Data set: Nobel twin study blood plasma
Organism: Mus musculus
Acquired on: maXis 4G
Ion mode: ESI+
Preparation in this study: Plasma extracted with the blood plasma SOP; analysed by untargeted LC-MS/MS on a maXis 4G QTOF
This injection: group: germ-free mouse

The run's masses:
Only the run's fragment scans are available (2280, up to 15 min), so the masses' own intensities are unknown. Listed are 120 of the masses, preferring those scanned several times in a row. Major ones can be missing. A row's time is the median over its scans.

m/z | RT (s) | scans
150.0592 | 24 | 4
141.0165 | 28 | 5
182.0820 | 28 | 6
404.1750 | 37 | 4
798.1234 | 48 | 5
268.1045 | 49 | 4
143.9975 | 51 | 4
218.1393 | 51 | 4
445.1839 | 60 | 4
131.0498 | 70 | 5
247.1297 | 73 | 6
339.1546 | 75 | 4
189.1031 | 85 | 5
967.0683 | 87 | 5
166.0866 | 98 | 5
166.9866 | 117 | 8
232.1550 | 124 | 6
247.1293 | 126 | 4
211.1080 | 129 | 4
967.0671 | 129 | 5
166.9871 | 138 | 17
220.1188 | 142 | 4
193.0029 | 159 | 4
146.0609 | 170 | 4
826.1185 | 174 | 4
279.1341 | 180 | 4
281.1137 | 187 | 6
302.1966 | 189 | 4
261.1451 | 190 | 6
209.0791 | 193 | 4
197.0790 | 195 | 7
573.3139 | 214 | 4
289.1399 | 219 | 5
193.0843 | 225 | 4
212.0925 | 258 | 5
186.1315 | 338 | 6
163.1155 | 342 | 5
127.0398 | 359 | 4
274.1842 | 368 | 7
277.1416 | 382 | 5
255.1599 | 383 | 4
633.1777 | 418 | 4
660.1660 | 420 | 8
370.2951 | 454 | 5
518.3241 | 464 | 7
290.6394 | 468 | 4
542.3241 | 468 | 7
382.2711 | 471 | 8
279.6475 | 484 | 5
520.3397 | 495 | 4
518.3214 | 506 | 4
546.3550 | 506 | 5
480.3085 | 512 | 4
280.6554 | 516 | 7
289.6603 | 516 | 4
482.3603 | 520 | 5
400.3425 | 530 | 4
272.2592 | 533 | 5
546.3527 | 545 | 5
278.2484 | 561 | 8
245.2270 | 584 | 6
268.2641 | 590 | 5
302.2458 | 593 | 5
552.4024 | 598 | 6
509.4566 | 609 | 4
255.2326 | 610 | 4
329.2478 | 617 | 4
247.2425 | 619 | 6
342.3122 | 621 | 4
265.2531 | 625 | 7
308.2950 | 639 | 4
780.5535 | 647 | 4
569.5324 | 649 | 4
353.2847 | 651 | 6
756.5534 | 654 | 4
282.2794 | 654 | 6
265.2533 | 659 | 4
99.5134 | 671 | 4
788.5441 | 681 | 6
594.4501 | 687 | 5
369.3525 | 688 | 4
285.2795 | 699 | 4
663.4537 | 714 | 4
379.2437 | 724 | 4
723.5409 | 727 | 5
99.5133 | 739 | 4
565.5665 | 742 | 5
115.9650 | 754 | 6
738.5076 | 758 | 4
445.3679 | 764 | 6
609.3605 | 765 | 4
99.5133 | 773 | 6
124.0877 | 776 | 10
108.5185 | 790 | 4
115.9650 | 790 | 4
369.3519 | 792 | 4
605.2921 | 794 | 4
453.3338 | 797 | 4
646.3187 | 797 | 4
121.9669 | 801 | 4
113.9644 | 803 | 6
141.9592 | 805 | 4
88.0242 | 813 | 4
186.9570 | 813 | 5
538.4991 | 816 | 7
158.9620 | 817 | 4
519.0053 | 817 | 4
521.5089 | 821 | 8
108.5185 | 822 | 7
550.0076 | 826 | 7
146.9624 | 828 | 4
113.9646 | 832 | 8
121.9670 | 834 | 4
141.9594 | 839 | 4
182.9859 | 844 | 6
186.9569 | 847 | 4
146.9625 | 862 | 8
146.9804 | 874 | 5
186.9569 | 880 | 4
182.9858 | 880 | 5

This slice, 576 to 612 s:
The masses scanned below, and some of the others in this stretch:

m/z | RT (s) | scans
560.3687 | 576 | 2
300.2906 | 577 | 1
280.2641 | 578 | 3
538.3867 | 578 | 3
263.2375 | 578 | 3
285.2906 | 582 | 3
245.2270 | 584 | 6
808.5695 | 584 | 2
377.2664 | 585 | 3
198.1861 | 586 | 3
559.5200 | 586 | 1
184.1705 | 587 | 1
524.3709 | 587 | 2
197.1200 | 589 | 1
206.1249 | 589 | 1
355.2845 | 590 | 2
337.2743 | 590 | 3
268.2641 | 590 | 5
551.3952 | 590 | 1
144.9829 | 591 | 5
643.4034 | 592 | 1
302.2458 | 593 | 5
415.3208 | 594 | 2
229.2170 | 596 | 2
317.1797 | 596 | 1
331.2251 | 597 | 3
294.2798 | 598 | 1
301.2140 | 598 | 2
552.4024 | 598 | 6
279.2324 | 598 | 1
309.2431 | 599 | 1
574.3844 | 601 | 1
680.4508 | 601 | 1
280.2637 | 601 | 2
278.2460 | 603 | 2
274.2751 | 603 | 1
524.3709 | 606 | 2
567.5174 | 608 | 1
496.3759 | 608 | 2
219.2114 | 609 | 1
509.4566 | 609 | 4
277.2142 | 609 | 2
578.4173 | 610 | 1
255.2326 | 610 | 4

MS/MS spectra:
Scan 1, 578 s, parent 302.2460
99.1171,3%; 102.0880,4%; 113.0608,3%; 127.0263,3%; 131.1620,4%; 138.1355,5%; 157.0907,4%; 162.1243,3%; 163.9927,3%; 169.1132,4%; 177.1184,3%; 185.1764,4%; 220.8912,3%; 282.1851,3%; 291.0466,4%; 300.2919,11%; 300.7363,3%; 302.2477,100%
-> Ion formula probably C18H33NNaO+. Another ion of the same compound would help confirm this.

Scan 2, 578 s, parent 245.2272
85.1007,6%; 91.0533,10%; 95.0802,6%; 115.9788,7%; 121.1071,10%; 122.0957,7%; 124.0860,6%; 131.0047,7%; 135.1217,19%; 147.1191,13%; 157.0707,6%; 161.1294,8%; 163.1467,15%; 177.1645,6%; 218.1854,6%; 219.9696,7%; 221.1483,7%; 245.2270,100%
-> Neutral losses: C5H8 to 177.1645. No confident formula. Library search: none.

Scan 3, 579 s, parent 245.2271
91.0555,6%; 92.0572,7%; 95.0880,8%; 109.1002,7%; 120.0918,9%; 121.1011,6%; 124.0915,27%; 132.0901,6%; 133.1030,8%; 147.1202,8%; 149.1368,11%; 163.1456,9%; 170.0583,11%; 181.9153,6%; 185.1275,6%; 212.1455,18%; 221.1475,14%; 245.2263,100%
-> Ion formula probably C18H29+. A better scan would help confirm this.

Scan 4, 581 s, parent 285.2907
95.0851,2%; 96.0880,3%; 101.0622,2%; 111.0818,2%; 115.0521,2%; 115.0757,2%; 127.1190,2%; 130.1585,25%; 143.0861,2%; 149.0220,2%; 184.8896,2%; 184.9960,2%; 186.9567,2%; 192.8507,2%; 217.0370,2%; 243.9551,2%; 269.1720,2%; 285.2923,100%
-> Ion formula probably C17H37N2O+. A better scan would help confirm this.

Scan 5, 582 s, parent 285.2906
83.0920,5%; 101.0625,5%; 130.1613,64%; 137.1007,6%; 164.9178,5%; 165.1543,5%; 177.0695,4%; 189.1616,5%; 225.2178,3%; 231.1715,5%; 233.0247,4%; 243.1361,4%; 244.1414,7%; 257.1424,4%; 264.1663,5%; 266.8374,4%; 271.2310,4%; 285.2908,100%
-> Composition C17H37N2O+; not identified further. A better scan would help confirm this.

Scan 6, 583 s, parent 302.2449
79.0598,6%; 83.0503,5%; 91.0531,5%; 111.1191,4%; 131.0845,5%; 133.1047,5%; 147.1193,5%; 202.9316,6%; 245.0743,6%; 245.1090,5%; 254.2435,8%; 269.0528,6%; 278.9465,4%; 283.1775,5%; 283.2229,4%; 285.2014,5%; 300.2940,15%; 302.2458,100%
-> Ion formula probably C18H33NNaO+. Another ion of the same compound would help confirm this.

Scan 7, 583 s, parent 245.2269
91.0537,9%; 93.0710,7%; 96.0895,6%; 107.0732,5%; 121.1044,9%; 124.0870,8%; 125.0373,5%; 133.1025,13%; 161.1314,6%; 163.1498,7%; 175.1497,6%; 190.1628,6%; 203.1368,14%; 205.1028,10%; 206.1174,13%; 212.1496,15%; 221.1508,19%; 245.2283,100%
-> Ion formula probably C18H29+. Another ion of the same compound would help confirm this.

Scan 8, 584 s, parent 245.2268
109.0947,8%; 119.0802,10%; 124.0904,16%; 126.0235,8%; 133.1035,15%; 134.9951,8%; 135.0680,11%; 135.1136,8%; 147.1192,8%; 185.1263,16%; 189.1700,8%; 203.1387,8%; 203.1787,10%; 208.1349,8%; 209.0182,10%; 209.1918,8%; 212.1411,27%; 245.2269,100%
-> Ion formula probably C18H29+. A better scan would help confirm this.

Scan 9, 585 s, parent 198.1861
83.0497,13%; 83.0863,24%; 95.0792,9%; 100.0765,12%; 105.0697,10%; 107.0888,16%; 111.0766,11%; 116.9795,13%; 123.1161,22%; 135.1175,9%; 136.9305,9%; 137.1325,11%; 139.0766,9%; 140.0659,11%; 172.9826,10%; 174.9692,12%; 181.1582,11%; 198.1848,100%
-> By mass alone: 100.0765 C5H10NO+, 83.0863 C6H11+, 83.0497 C5H7O+. No confident formula. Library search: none.

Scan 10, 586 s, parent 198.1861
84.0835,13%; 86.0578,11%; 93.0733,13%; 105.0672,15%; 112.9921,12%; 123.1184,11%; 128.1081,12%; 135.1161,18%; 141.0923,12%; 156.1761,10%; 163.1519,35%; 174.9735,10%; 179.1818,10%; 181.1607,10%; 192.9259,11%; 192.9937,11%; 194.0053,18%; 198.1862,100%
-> Ion formula probably C12H24NO+. May be an in-source fragment.

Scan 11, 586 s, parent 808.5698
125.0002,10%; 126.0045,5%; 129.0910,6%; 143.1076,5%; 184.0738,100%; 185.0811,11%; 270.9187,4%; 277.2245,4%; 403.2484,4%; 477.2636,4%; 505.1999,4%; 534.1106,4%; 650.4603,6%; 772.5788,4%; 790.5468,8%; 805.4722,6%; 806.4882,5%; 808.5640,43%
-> Ion C42H83NO11P+, likely [M+H]+ of C42H82NO11P; structure open. Class: Glycerophospholipids.
Assigned peaks: 185.0811 C9H13O4+; 184.0738 C5H15NO4P+; 143.1076 C8H15O2+; 129.0910 C7H13O2+; 126.0045 CH4NO6+; 125.0002 C2H6O4P+
Candidates, with the chance of each: CCCCCCCCCCCCCCCC(=O)OCC(COP(=O)([O-])OCC[N+](C)(C)C)OC(=O)CCCCCCCC1OOC(CCCCCCCC)O1 as [M+H]+, p=0.43; CCCCCCCCCCCCCCCC(=O)OCC(COP(=O)(O)OCC[N+](C)(C)C)OC(=O)CCCCCCCC1OOOC1CCCCCCCC as [M]+, p=0.05; none of these, p=0.52

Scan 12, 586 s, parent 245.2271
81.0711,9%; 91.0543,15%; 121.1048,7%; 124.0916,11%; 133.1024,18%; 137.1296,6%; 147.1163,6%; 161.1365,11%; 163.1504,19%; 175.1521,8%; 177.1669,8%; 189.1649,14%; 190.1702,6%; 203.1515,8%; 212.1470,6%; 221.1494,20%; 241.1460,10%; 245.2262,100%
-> Neutral losses: C4H8 to 189.1649. By mass alone: 133.1024 C10H13+, 91.0543 C7H7+. No confident formula. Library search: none.

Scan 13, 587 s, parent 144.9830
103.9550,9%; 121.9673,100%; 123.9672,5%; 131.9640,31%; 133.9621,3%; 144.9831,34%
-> Reads as inorganic or metal-containing ion.

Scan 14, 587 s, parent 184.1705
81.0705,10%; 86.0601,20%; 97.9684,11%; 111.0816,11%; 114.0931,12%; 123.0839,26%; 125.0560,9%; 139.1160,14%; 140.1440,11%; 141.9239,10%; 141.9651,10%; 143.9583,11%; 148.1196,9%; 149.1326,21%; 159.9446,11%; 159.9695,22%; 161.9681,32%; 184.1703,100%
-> By mass alone: 140.1440 C9H18N+, 111.0816 C7H11O+, 86.0601 C4H8NO+, 81.0705 C6H9+. No confident formula. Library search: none.

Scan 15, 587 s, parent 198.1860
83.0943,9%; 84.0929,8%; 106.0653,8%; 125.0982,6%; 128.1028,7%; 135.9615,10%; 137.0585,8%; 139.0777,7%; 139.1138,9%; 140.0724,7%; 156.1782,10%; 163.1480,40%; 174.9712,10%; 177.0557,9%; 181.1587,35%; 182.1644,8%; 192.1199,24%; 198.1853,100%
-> Ion formula probably C12H24NO+. May be an in-source fragment.

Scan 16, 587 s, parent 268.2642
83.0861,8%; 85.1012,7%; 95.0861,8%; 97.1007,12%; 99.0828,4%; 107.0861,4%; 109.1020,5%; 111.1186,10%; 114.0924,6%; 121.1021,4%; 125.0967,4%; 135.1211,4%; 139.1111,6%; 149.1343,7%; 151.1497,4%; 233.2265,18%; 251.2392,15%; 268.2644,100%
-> Ion formula probably C17H34NO+. A better scan would help confirm this.

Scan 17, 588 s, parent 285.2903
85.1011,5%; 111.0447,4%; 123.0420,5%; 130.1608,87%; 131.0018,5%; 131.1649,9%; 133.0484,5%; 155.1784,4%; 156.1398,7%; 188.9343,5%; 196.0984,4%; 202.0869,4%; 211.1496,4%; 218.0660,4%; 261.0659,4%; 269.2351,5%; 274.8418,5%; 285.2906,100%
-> Composition C17H37N2O+; not identified further. A better scan would help confirm this.

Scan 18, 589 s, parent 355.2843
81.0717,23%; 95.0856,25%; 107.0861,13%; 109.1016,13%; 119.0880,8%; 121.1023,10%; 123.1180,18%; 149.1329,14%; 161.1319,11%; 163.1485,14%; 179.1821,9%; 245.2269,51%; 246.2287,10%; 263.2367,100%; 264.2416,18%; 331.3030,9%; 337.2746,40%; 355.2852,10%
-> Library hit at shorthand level: MG 18:2 | C21H38O4 | [M+H]+. Class: monoacylglycerol.
Assigned peaks: 355.2852 C21H39O4+ (precursor); 337.2746 C21H37O3+ (H2O lost); 245.2269 C18H29+; 163.1485 C12H19+ (C9H20O4 lost); 149.1329 C11H17+; 123.1180 C9H15+; 121.1023 C9H13+; 109.1016 C8H13+; 107.0861 C8H11+; 95.0856 C7H11+

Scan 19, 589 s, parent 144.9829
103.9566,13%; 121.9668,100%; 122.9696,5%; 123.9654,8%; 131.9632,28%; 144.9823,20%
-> Ion formula probably C5H2N2NaS+. This spectrum alone may not be enough to confirm it. Much of the strong signal is not assigned to this ion.

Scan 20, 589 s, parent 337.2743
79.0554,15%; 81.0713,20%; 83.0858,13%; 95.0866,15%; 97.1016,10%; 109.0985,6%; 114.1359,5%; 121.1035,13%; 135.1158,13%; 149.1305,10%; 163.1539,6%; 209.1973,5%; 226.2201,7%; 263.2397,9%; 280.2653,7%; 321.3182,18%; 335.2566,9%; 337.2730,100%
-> Appears at about the same time as scan 18, and together they fit one molecule, C21H38O4, as [M+H]+ there and [M+H-H2O]+ here. From this scan alone: By mass alone: 97.1016 C7H13+, 95.0866 C7H11+, 83.0858 C6H11+. No confident formula. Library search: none.

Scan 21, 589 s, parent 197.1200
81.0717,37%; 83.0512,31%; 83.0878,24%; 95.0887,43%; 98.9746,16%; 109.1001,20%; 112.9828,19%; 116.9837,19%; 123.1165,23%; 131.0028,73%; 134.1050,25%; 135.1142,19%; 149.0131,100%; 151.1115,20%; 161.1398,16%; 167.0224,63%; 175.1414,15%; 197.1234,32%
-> No confident formula. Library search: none.

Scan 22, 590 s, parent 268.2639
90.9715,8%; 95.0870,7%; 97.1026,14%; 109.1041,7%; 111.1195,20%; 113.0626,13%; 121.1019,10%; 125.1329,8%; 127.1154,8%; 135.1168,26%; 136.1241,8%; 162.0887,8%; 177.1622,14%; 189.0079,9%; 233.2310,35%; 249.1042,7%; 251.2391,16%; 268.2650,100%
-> Ion formula probably C17H34NO+.

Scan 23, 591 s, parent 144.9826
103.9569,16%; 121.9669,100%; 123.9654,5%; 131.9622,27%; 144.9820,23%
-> Reads as inorganic or metal-containing ion. A better scan would help confirm this.

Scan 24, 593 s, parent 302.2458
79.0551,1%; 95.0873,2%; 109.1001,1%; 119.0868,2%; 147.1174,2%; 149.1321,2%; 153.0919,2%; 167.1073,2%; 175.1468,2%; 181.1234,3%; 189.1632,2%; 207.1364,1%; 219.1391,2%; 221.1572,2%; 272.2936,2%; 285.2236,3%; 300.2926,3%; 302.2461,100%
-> Composition C18H33NNaO+; not identified further. Another ion of the same compound would help confirm this.

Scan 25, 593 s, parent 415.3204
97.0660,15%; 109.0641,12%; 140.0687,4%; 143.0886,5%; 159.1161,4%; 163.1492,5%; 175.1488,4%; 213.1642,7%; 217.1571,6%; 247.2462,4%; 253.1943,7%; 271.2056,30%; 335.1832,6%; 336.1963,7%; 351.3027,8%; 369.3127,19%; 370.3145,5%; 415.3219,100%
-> Ion formula probably C27H43O3+.

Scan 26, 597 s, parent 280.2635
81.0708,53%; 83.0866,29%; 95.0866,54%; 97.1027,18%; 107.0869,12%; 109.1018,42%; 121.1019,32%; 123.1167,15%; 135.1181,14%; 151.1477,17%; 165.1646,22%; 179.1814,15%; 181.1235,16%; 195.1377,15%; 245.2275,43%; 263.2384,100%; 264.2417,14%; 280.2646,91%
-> Composition C18H34NO+; not identified further.
Assigned peaks: 280.2646 C18H34NO+ (precursor); 263.2384 C18H31O+ (NH3 lost); 245.2275 C18H29+ (H2O + NH3 lost); 179.1814 C13H23+ (C5H11NO lost); 165.1646 C12H21+ (C6H13NO lost); 135.1181 C10H15+ (C8H19NO lost); 123.1167 C9H15+ (C9H19NO lost); 121.1019 C9H13+ (C9H21NO lost); 109.1018 C8H13+ (C10H21NO lost); 107.0869 C8H11+ (C10H23NO lost); 97.1027 C7H13+ (C11H21NO lost); 95.0866 C7H11+ (C11H23NO lost); 83.0866 C6H11+ (C12H23NO lost); 81.0708 C6H9+ (C12H25NO lost)

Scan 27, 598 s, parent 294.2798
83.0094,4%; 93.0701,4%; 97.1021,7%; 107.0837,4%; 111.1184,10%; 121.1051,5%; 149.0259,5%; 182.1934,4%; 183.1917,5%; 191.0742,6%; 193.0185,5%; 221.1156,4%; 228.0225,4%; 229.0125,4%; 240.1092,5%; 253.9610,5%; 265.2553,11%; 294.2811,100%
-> By mass alone: 97.1021 C7H13+, 93.0701 C7H9+. No confident formula. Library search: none.

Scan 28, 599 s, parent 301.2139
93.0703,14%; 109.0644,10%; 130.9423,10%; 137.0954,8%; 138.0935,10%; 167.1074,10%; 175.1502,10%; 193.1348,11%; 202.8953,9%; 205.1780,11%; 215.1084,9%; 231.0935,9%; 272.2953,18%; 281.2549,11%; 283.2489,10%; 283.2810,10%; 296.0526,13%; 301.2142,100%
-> Composition C18H30NaO2+; not identified further. Another ion of the same compound would help confirm this.

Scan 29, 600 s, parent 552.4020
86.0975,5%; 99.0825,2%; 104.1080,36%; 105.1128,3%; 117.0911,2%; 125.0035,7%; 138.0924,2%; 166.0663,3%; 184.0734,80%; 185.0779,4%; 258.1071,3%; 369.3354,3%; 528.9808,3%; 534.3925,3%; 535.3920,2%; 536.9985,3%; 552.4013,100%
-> LPC 20:0, C28H58NO7P, [M+H]+; lysophosphatidylcholine by its class-specific fragments. The spectrum gives chain length, not branching or attachment site.
Assigned peaks: 552.4013 C28H59NO7P+ (precursor); 184.0734 C5H15NO4P+; 166.0663 C12H8N+; 104.1080 C5H14NO+; 86.0975 C5H12N+

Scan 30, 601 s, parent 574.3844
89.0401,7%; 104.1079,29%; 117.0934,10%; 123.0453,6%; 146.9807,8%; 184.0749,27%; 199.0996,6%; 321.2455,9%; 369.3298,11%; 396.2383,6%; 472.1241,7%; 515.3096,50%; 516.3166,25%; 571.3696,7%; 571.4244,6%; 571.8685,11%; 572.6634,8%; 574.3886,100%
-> Elutes with scan 29, and together they fit one molecule, C28H58NO7P, as [M+H]+ there and [M+Na]+ here. That would make the ion C28H58NNaO7P+.

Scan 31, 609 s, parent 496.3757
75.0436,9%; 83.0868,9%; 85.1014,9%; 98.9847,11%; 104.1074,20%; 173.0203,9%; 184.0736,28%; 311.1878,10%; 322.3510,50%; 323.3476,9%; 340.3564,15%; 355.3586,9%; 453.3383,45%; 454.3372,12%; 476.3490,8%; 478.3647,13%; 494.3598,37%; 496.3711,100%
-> Neutral losses: C2H8NO4P to 355.3586. By mass alone: 104.1074 C5H14NO+, 85.1014 C6H13+. No confident formula. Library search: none.

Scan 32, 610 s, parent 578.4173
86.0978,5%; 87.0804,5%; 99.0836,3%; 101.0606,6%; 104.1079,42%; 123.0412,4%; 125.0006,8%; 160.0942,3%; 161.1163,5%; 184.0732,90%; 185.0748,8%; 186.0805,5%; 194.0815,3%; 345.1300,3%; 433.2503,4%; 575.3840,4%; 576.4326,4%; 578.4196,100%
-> Level 3: LPC 22:1 | C30H60NO7P | [M+H]+.
Assigned peaks: 578.4196 C30H61NO7P+ (precursor); 125.0006 C2H6O4P+; 104.1079 C5H14NO+; 101.0606 C5H9O2+; 87.0804 C5H11O+; 86.0978 C5H12N+

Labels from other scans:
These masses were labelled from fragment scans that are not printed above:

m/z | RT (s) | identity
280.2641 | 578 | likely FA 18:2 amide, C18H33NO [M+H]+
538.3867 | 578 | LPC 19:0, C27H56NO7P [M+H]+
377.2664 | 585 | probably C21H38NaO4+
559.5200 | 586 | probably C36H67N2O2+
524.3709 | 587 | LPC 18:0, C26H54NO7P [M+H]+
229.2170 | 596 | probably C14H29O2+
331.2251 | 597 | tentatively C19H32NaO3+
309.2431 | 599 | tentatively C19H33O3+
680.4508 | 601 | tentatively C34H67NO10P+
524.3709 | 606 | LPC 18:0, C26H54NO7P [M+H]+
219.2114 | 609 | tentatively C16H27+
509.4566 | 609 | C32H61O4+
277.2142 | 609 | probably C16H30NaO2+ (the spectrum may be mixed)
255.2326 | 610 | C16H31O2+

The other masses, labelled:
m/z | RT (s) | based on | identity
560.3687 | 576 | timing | probably [M+Na]+ of the molecule that gives 538.3867 (LPC 19:0)
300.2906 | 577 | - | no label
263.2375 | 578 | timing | probably [M+H-NH3]+ of the molecule that gives 280.2641 (likely FA 18:2 amide)
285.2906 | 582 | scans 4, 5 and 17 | tentatively C17H37N2O+
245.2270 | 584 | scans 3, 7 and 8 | tentatively C18H29+
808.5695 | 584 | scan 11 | probably C42H82NO11P [M+H]+
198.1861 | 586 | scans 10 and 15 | tentatively C12H24NO+
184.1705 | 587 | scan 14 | no label
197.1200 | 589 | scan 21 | no label
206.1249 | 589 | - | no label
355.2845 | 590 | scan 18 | putatively MG 18:2, C21H38O4 [M+H]+
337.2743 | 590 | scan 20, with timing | probably [M+H-H2O]+ of the molecule that gives 355.2845 (putatively MG 18:2)
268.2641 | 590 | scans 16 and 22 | tentatively C17H34NO+
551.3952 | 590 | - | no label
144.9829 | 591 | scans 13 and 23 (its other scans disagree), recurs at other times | probably an inorganic or metal-containing ion (perhaps background, or a peak's tail)
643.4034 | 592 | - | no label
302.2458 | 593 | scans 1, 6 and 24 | tentatively C18H33NNaO+
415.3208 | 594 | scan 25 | tentatively C27H43O3+
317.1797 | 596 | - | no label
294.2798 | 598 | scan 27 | no label
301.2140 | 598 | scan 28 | probably C18H30NaO2+
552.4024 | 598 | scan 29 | LPC 20:0, C28H58NO7P [M+H]+
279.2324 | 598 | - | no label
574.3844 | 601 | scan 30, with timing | probably [M+Na]+ of the molecule that gives 552.4024 (LPC 20:0)
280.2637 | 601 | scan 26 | C18H34NO+
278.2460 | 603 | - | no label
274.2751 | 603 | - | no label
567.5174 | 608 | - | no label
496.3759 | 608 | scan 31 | no label
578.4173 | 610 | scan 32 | LPC 22:1, C30H60NO7P [M+H]+

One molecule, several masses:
- At 578 s, 2 masses probably come from one molecule, likely FA 18:2 amide (C18H33NO): 280.2641 [M+H]+ and 263.2375 [M+H-NH3]+.
- At 578 s, 2 masses probably come from one molecule, LPC 19:0 (C27H56NO7P): 538.3867 [M+H]+ and 560.3687 [M+Na]+.
- At 590 s, 2 masses probably come from one molecule, putatively MG 18:2 (C21H38O4): 355.2845 [M+H]+ and 337.2743 [M+H-H2O]+.
- At 598 s, 2 masses probably come from one molecule, LPC 20:0 (C28H58NO7P): 552.4024 [M+H]+ and 574.3844 [M+Na]+.